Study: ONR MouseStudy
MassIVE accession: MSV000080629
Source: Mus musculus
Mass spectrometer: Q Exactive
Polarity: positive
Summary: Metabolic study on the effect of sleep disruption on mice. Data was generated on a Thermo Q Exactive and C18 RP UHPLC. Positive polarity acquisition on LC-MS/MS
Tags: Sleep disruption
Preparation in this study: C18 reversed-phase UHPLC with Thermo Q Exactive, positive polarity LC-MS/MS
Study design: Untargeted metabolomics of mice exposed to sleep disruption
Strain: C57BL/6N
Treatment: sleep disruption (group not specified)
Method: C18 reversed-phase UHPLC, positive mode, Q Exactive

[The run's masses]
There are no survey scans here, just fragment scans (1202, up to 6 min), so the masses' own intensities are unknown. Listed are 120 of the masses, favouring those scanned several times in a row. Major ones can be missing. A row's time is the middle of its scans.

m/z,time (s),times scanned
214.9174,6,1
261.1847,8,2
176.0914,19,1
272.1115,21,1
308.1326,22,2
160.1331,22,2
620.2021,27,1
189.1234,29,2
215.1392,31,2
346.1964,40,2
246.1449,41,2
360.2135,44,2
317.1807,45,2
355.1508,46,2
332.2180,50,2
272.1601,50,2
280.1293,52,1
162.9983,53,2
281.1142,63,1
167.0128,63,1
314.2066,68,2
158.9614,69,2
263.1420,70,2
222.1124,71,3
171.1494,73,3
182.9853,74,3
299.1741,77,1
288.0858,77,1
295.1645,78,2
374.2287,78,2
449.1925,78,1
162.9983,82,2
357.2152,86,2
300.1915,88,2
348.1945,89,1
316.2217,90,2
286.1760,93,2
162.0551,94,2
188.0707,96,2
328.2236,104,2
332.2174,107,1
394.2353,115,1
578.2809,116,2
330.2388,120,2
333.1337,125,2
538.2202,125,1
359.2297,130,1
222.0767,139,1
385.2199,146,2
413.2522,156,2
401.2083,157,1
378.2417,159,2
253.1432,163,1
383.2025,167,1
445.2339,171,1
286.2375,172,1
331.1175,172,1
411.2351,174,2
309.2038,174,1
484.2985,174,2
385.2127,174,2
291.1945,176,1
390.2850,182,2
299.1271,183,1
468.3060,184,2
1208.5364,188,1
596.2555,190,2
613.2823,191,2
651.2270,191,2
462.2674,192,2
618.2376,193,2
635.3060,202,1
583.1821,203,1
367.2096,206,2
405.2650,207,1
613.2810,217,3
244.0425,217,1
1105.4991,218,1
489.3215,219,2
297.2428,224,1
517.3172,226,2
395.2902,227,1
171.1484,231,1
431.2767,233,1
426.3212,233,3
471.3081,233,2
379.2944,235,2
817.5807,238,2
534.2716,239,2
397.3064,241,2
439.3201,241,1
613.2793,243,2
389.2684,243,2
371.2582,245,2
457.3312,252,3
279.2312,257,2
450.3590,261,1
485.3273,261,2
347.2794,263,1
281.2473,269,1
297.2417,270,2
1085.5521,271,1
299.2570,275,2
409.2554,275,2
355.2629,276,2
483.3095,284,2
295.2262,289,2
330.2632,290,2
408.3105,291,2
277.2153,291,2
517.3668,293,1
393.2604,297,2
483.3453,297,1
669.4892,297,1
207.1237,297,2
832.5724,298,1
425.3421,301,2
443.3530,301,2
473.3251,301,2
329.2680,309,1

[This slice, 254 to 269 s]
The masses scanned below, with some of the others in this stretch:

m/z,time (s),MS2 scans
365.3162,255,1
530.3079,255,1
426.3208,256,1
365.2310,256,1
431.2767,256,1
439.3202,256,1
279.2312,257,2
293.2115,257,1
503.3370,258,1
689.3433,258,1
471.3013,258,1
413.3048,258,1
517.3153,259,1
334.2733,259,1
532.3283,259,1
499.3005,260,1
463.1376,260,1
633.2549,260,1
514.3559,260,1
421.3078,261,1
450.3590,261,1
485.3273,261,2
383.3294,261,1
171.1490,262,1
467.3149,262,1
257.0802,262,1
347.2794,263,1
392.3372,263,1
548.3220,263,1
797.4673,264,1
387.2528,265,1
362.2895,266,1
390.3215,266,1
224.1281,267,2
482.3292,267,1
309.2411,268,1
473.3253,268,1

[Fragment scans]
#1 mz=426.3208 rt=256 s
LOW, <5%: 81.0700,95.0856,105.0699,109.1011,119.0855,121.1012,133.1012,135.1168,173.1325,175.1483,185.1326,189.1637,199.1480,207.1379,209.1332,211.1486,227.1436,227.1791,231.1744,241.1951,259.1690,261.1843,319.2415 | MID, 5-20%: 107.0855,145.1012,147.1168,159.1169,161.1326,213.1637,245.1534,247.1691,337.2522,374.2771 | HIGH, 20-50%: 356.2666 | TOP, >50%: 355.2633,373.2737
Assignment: C24H40O5, seen as [M+NH4]+. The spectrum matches cholic acid, CC(CCC(=O)O)C1CCC2C3C(O)CC4CC(O)CCC4(C)C3CC(O)C12C (MSI level 2).
Peaks: 81.0700 C6H9+; 95.0856 C7H11+; 105.0699 C8H9+; 107.0855 C8H11+; 119.0855 C9H11+; 121.1012 C9H13+; 133.1012 C10H13+; 135.1168 C10H15+; 145.1012 C11H13+; 147.1168 C11H15+; 159.1169 C12H15+; 161.1326 C12H17+; 173.1325 C13H17+; 185.1326 C14H17+; 199.1480 C15H19+; 209.1332 C16H17+; 213.1637 C16H21+; 227.1436 C16H19O+; 227.1791 C17H23+; 337.2522 C24H33O+; 355.2633 C24H35O2+; 373.2737 C24H37O3+

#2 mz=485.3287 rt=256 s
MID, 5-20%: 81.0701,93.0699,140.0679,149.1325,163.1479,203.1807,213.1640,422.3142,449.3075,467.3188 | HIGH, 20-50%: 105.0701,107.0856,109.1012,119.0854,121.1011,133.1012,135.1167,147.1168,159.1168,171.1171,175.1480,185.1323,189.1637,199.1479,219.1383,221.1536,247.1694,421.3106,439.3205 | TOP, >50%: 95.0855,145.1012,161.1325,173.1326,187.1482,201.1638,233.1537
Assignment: Ion C30H45O5+, likely [M+H]+ of C30H44O5; structure open. Estimated probability 0.85.
Peaks: 81.0701 C6H9+; 93.0699 C7H9+; 95.0855 C7H11+; 105.0701 C8H9+; 107.0856 C8H11+; 109.1012 C8H13+; 119.0854 C9H11+; 121.1011 C9H13+; 133.1012 C10H13+; 135.1167 C10H15+; 145.1012 C11H13+; 147.1168 C11H15+; 149.1325 C11H17+; 159.1168 C12H15+; 161.1325 C12H17+; 163.1479 C12H19+; 171.1171 C13H15+; 173.1326 C13H17+; 175.1480 C13H19+; 185.1323 C14H17+; 187.1482 C14H19+; 189.1637 C14H21+; 199.1479 C15H19+; 201.1638 C15H21+; 203.1807 C15H23+; 213.1640 C16H21+; 219.1383 C14H19O2+; 221.1536 C14H21O2+; 233.1537 C15H21O2+; 247.1694 C16H23O2+; 421.3106 C29H41O2+; 439.3205 C29H43O3+; 449.3075 C30H41O3+; 467.3188 C30H43O4+

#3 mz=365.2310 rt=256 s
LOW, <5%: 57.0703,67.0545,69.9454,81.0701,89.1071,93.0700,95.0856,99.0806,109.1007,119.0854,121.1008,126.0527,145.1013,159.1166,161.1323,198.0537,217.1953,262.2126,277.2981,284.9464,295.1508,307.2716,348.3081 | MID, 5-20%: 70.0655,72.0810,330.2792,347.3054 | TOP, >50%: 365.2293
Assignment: Low-mass fragments fit 161.1323 C12H17+, 159.1166 C12H15+, 145.1013 C11H13+, 121.1008 C9H13+, 119.0854 C9H11+, 109.1007 C8H13+, 95.0856 C7H11+, 93.0700 C7H9+, 89.1071 C4H13N2+, 81.0701 C6H9+, 72.0810 C4H10N+, 70.0655 C4H8N+, 67.0545 C5H7+, 57.0703 C4H9+.

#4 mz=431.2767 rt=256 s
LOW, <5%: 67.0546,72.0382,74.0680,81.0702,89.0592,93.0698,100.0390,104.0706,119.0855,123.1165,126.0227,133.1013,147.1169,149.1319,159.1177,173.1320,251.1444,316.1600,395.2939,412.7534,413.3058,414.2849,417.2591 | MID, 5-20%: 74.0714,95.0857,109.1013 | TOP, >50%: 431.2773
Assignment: Appears at about the same time as scan 1, and the two masses fit one molecule, C24H40O5, as [M+NH4]+ there and [M+Na]+ here. The ion is then C24H40NaO5+.
Peaks: 67.0546 C5H7+; 81.0702 C6H9+; 93.0698 C7H9+; 95.0857 C7H11+; 109.1013 C8H13+; 119.0855 C9H11+; 123.1165 C9H15+; 133.1013 C10H13+; 147.1169 C11H15+; 149.1319 C11H17+; 159.1177 C12H15+; 173.1320 C13H17+; 417.2591 C23H38NaO5+; 431.2773 precursor

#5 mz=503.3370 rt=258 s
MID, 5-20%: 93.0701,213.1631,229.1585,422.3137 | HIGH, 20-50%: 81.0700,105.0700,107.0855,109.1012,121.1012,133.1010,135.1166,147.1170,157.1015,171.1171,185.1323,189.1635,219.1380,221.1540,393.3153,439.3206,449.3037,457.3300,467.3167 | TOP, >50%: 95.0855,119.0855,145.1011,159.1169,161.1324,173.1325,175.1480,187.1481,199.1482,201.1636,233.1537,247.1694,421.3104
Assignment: Formula C30H46O6, ion [M+H]+. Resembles ilexgeninA (CC1CCC2(C(=O)O)CCC3(C)C(=CCC4C5(C)CCC(O)C(C)(C(=O)O)C5CCC43C)C2C1(C)O) but not peak for peak; possibly an isomer.
Peaks: 81.0700 C6H9+; 93.0701 C7H9+; 95.0855 C7H11+; 105.0700 C8H9+; 107.0855 C8H11+; 109.1012 C8H13+; 119.0855 C9H11+; 121.1012 C9H13+; 133.1010 C10H13+; 135.1166 C10H15+; 145.1011 C11H13+; 147.1170 C11H15+; 157.1015 C12H13+; 159.1169 C12H15+; 161.1324 C12H17+; 171.1171 C13H15+; 173.1325 C13H17+; 175.1480 C13H19+; 185.1323 C14H17+; 187.1481 C14H19+; 189.1635 C14H21+; 199.1482 C15H19+; 201.1636 C15H21+; 213.1631 C16H21+; 219.1380 C14H19O2+; 221.1540 C14H21O2+; 247.1694 C16H23O2+; 393.3153 C28H41O+; 421.3104 C29H41O2+; 439.3206 C29H43O3+; 467.3167 C30H43O4+

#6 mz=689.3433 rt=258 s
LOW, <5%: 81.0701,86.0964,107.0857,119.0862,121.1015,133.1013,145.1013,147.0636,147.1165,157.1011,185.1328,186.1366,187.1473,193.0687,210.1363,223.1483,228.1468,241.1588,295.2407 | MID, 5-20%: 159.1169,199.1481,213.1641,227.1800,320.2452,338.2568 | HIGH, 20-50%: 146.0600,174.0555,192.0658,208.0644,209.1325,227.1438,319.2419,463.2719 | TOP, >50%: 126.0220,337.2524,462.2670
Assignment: Ion formula probably C36H53N2O9S+. Estimated probability 0.59.
Peaks: 121.1015 C9H13+; 126.0220 C2H8NO3S+; 133.1013 C10H13+; 145.1013 C11H13+; 146.0600 C9H8NO+; 157.1011 C12H13+; 159.1169 C12H15+; 174.0555 C10H8NO2+; 192.0658 C10H10NO3+; 199.1481 C15H19+; 208.0644 C7H14NO4S+; 213.1641 C16H21+; 227.1438 C16H19O+; 227.1800 C17H23+; 241.1588 C17H21O+; 295.2407 C22H31+

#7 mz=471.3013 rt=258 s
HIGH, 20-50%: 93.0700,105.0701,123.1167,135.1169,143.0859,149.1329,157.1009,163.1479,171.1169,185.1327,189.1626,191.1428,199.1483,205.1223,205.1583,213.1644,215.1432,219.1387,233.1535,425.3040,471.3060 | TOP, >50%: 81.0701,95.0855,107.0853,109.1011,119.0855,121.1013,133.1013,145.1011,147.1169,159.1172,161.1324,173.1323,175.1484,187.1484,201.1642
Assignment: Low-mass fragments fit 173.1323 C13H17+, 171.1169 C13H15+, 163.1479 C12H19+, 161.1324 C12H17+, 159.1172 C12H15+, 157.1009 C12H13+, 149.1329 C11H17+, 147.1169 C11H15+, 145.1011 C11H13+, 143.0859 C11H11+, 135.1169 C10H15+, 133.1013 C10H13+, 123.1167 C9H15+, 121.1013 C9H13+, 119.0855 C9H11+, 109.1011 C8H13+, 107.0853 C8H11+, 105.0701 C8H9+, 95.0855 C7H11+, 93.0700 C7H9+, 81.0701 C6H9+. Tentative formulas, best first: C29H44O3P+, score 0.11.

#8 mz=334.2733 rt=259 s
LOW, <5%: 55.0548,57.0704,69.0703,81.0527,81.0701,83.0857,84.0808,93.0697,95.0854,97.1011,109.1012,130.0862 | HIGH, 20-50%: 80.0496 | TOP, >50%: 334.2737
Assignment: [M]+ of C21H36NO2; probably 16-pyridin-1-ium-1-ylhexadecanoic acid, O=C(O)CCCCCCCCCCCCCCC[n+]1ccccc1 or a near isomer. Estimated probability 0.73.
Peaks: 57.0704 C4H9+; 69.0703 C5H9+; 80.0496 C5H6N+; 81.0701 C6H9+; 83.0857 C6H11+; 84.0808 C5H10N+; 93.0697 C7H9+; 334.2737 precursor

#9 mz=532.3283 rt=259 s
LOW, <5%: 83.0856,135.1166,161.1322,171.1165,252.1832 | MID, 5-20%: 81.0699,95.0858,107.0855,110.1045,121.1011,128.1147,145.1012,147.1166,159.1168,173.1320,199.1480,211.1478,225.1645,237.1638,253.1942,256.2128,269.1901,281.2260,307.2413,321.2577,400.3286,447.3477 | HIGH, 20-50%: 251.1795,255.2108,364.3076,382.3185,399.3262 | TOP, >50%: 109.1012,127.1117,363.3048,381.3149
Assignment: Ion formula probably C27H50NO7S+. Estimated probability 0.54.
Peaks: 81.0699 C6H9+; 83.0856 C6H11+; 95.0858 C7H11+; 107.0855 C8H11+; 109.1012 C8H13+; 121.1011 C9H13+; 127.1117 C8H15O+; 145.1012 C11H13+; 147.1166 C11H15+; 159.1168 C12H15+; 171.1165 C13H15+; 173.1320 C13H17+; 199.1480 C15H19+; 211.1478 C16H19+; 225.1645 C17H21+; 237.1638 C18H21+; 251.1795 C19H23+; 253.1942 C19H25+; 255.2108 C19H27+; 269.1901 C19H25O+; 281.2260 C21H29+; 321.2577 C24H33+

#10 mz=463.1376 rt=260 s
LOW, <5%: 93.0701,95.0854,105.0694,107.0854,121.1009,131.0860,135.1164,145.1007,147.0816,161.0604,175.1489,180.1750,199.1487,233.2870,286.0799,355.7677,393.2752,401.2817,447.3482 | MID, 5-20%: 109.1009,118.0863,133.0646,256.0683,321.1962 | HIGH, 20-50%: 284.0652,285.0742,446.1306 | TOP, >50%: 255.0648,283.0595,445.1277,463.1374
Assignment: Ion C26H23O8+, likely [M+H]+ of C26H22O8; structure open. Estimated probability 0.93. Class: Isoflavonoids.
Candidates for C26H22O8 [M+H]+, with the chance of each: COc1ccc(-c2coc3c4c(ccc3c2=O)OC(c2ccc(O)c(OC)c2)C(CO)O4)cc1 49%; something else 51%
Peaks: 95.0854 C7H11+; 105.0694 C8H9+; 107.0854 C8H11+; 109.1009 C8H13+; 133.0646 C9H9O+; 135.1164 C10H15+; 161.0604 C10H9O2+; 255.0648 C15H11O4+; 283.0595 C16H11O5+; 285.0742 C16H13O5+; 445.1277 C26H21O7+; 463.1374 precursor

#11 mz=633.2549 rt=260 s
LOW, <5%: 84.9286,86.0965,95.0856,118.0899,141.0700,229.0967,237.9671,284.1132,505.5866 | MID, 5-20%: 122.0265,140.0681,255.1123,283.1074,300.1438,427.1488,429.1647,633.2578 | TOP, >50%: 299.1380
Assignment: Ion formula probably C33H37N4O9+. Estimated probability 0.53.
Peaks: 95.0856 C7H11+; 229.0967 C13H13N2O2+; 255.1123 C15H15N2O2+; 283.1074 C16H15N2O3+; 284.1132 C13H18NO6+; 299.1380 C17H19N2O3+; 633.2578 precursor

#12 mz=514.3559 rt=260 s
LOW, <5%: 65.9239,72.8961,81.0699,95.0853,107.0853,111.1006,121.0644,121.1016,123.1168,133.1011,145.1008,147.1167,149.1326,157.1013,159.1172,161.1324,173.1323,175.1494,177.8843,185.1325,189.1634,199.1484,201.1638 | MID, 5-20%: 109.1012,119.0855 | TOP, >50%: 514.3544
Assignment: Ion formula probably C31H48NO5+. This ion alone may not settle the call. Estimated probability 0.63.
Peaks: 81.0699 C6H9+; 95.0853 C7H11+; 107.0853 C8H11+; 109.1012 C8H13+; 119.0855 C9H11+; 121.0644 C8H9O+; 121.1016 C9H13+; 123.1168 C9H15+; 133.1011 C10H13+; 145.1008 C11H13+; 147.1167 C11H15+; 149.1326 C11H17+; 157.1013 C12H13+; 159.1172 C12H15+; 161.1324 C12H17+; 173.1323 C13H17+; 175.1494 C13H19+; 185.1325 C14H17+; 189.1634 C14H21+; 199.1484 C15H19+; 201.1638 C15H21+; 514.3544 precursor

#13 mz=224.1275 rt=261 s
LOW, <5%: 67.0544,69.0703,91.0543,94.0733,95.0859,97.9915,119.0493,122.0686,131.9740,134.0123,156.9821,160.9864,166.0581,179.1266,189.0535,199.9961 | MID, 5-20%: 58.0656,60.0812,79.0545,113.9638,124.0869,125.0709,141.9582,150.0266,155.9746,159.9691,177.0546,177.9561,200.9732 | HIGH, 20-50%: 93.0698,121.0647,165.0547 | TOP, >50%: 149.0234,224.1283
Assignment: Ion formula probably C12H18NO3+.

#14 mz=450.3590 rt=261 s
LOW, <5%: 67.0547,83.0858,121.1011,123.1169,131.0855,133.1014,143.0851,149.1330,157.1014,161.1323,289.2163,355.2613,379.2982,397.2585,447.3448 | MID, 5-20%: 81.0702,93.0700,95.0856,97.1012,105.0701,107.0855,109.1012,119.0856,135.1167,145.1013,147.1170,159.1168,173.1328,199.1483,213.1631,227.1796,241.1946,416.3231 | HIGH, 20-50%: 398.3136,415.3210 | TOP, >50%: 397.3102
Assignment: Ion C27H48NO4+, likely [M+NH4]+ of C27H44O4; structure open. Estimated probability 0.89. Class: Steroids and steroid derivatives.
Candidates for C27H44O4 [M+NH4]+, with the chance of each: 3beta,7alpha-Dihydroxy-5-cholestenoate, CC(CCCC(C)C1CCC2C3C(O)C=C4CC(O)CCC4(C)C3CCC12C)C(=O)O 17%; CC(CCCC(C)C1CCC2C3=CCC4CC(O)CCC4(C)C3CC(O)C21C)C(=O)O (in silico) 3%; something else 80%
Peaks: 81.0702 C6H9+; 93.0700 C7H9+; 95.0856 C7H11+; 97.1012 C7H13+; 105.0701 C8H9+; 107.0855 C8H11+; 109.1012 C8H13+; 119.0856 C9H11+; 131.0855 C10H11+; 135.1167 C10H15+; 145.1013 C11H13+; 147.1170 C11H15+; 159.1168 C12H15+; 161.1323 C12H17+; 173.1328 C13H17+; 199.1483 C15H19+; 213.1631 C16H21+; 227.1796 C17H23+; 241.1946 C18H25+; 397.3102 C27H41O2+; 415.3210 C27H43O3+

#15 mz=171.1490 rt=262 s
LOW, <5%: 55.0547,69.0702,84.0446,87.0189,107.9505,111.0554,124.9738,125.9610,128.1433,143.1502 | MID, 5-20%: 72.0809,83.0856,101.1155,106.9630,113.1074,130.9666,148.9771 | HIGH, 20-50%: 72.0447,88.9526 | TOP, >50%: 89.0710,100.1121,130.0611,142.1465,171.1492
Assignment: Ion C9H19N2O+, likely [M+H]+ of C9H18N2O; structure open. Estimated probability 0.81.
Candidates for C9H18N2O [M+H]+, with the chance of each: 2-amino-N-cyclohexylpropanamide, CC(N)C(=O)NC1CCCCC1 25%; 1-Cyclohexyl-3-ethylurea, CCNC(=O)NC1CCCCC1 12%; something else 63%
Peaks: 55.0547 C4H7+; 72.0447 C3H6NO+; 72.0809 C4H10N+; 83.0856 C6H11+; 89.0710 C3H9N2O+; 100.1121 C6H14N+; 113.1074 C6H13N2+; 128.1433 C8H18N+; 171.1492 precursor

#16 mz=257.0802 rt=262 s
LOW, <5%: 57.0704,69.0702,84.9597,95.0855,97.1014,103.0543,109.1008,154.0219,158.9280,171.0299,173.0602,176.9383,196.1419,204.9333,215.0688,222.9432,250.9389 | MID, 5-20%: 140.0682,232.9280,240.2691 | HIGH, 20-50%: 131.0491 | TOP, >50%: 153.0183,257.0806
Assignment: Ion C15H13O4+, likely [M+H]+ of C15H12O4; structure open. Estimated probability 0.95.
Candidates for C15H12O4 [M+H]+, with the chance of each: O=C1CC(=C2C=CCC=C2)Oc2cc(O)cc(O)c21 (in silico) 12%; O=C1C=C(O)CC(=O)C1=C(O)C=Cc1ccccc1 (in silico) 8%; something else 80%
Peaks: 131.0491 C9H7O+; 153.0183 C7H5O4+; 257.0806 precursor

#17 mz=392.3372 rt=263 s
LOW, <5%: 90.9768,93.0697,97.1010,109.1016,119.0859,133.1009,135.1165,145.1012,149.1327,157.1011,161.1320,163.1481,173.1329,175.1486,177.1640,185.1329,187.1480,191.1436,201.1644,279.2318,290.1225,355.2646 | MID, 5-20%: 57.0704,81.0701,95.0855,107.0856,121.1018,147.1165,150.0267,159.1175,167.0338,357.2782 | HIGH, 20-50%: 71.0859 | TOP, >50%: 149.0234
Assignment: Low-mass fragments fit 159.1175 C12H15+, 147.1165 C11H15+, 121.1018 C9H13+, 107.0856 C8H11+, 95.0855 C7H11+, 81.0701 C6H9+, 71.0859 C5H11+, 57.0704 C4H9+.

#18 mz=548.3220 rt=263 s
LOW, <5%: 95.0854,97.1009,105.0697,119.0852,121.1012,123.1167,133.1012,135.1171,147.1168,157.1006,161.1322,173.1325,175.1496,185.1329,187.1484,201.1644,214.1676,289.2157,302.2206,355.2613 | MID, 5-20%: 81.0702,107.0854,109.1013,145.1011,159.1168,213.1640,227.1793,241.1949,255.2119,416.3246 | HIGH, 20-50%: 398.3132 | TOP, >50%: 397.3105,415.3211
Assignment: Ion C27H50NO8S+, likely [M+NH4]+ of C27H46O8S; structure open.

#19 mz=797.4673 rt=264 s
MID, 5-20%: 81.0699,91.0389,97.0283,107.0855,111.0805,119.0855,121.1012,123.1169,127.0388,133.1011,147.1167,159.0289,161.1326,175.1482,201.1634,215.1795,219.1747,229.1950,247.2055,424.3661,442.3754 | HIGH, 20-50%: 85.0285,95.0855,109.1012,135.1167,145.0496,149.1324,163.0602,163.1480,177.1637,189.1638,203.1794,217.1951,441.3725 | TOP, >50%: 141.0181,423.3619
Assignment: [M+H]+ of C42H68O14; a weak lead is Soyasaponin III, CC1(C)CC(O)C2(C)CCC3(C)C(=CCC4C5(C)CCC(OC6OC(C(=O)O)C(O)C(O)C6OC6OC(CO)C(O)C(O)C6O)C(C)(CO)C5CCC43C)C2C1 or something close to it. Estimated probability 0.52.
Candidates for C42H68O14 [M+H]+, with the chance of each: Soyasaponin III, CC1(C)CC(O)C2(C)CCC3(C)C(=CCC4C5(C)CCC(OC6OC(C(=O)O)C(O)C(O)C6OC6OC(CO)C(O)C(O)C6O)C(C)(CO)C5CCC43C)C2C1 29%; something else 71%
Peaks: 81.0699 C6H9+; 85.0285 C4H5O2+; 91.0389 C3H7O3+; 95.0855 C7H11+; 97.0283 C5H5O2+; 107.0855 C8H11+; 109.1012 C8H13+; 111.0805 C7H11O+; 119.0855 C9H11+; 121.1012 C9H13+; 123.1169 C9H15+; 127.0388 C6H7O3+; 133.1011 C10H13+; 135.1167 C10H15+; 141.0181 C6H5O4+; 145.0496 C6H9O4+; 147.1167 C11H15+; 149.1324 C11H17+; 159.0289 C6H7O5+; 161.1326 C12H17+; 163.0602 C6H11O5+; 163.1480 C12H19+; 175.1482 C13H19+; 177.1637 C13H21+; 189.1638 C14H21+; 201.1634 C15H21+; 203.1794 C15H23+; 215.1795 C16H23+; 217.1951 C16H25+; 219.1747 C15H23O+; 229.1950 C17H25+; 247.2055 C17H27O+; 423.3619 C30H47O+; 441.3725 C30H49O2+

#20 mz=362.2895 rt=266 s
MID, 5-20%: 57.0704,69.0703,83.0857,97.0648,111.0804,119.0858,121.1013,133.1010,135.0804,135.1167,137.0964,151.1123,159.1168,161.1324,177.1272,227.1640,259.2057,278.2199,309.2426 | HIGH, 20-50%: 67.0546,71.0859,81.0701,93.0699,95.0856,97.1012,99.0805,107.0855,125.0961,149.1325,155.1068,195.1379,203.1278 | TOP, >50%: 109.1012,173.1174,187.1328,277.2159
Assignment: Ion C19H40NO5+, likely [M+NH4]+ of C19H36O5; structure open. Estimated probability 0.98. Class: Fatty Acyls.
Peaks: 57.0704 C4H9+; 67.0546 C5H7+; 69.0703 C5H9+; 71.0859 C5H11+; 81.0701 C6H9+; 83.0857 C6H11+; 93.0699 C7H9+; 95.0856 C7H11+; 97.0648 C6H9O+; 97.1012 C7H13+; 99.0805 C6H11O+; 107.0855 C8H11+; 109.1012 C8H13+; 111.0804 C7H11O+; 119.0858 C9H11+; 121.1013 C9H13+; 125.0961 C8H13O+; 133.1010 C10H13+; 135.0804 C9H11O+; 135.1167 C10H15+; 137.0964 C9H13O+; 149.1325 C11H17+; 151.1123 C10H15O+; 155.1068 C9H15O2+; 159.1168 C12H15+; 161.1324 C12H17+; 173.1174 C9H17O3+; 177.1272 C12H17O+; 187.1328 C10H19O3+; 195.1379 C12H19O2+; 203.1278 C10H19O4+; 259.2057 C18H27O+; 277.2159 C18H29O2+; 309.2426 C19H33O3+

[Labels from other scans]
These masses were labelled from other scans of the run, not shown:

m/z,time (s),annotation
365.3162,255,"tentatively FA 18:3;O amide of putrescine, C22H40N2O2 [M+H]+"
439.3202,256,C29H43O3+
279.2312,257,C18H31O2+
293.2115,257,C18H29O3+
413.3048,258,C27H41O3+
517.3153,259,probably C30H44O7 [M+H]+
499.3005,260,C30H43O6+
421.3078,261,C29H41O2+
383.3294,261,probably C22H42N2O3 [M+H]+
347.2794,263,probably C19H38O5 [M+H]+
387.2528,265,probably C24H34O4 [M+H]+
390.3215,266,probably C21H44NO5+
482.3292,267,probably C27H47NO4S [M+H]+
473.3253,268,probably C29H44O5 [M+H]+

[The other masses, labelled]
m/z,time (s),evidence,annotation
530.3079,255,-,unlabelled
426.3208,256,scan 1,"putatively cholic acid, C24H40O5 [M+NH4]+"
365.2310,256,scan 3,unlabelled
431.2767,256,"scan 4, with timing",probably [M+Na]+ of the molecule that gives 426.3208 (putatively cholic acid)
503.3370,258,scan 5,"tentatively ilexgeninA or an isomer, C30H46O6 [M+H]+"
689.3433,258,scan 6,tentatively C36H53N2O9S+
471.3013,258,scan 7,unlabelled
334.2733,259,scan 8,"likely 16-pyridin-1-ium-1-ylhexadecanoic acid or an isomer, C21H36NO2 [M]+"
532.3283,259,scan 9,tentatively C27H50NO7S+
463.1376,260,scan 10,probably C26H22O8 [M+H]+
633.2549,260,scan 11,tentatively C33H37N4O9+
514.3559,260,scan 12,tentatively C31H48NO5+
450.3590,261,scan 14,probably C27H44O4 [M+NH4]+
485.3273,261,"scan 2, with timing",probably [M+H-H2O]+ of the molecule that gives 503.3370 (tentatively ilexgeninA or an isomer)
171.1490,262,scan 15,probably C9H18N2O [M+H]+
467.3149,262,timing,probably [M+H-2H2O]+ of the molecule that gives 503.3370 (tentatively ilexgeninA or an isomer)
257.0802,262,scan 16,probably C15H12O4 [M+H]+
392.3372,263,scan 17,unlabelled
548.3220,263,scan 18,probably C27H46O8S [M+NH4]+
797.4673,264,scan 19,"tentatively Soyasaponin III or an isomer, C42H68O14 [M+H]+"
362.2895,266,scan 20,probably C19H36O5 [M+NH4]+
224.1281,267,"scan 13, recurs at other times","tentatively C12H18NO3+ (perhaps background, or a peak's tail)"
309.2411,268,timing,probably [M+H-2H2O]+ of the molecule that gives 362.2895 (C19H36O5)

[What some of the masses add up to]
- At 256 s, 2 masses probably come from one molecule, putatively cholic acid (C24H40O5): 426.3208 [M+NH4]+ and 431.2767 [M+Na]+.
- At 258 s, 3 masses probably come from one molecule, tentatively ilexgeninA or an isomer (C30H46O6): 503.3370 [M+H]+, 485.3273 [M+H-H2O]+ and 467.3149 [M+H-2H2O]+.
- At 266 s, 2 masses probably come from one molecule, C19H36O5: 362.2895 [M+NH4]+ and 309.2411 [M+H-2H2O]+.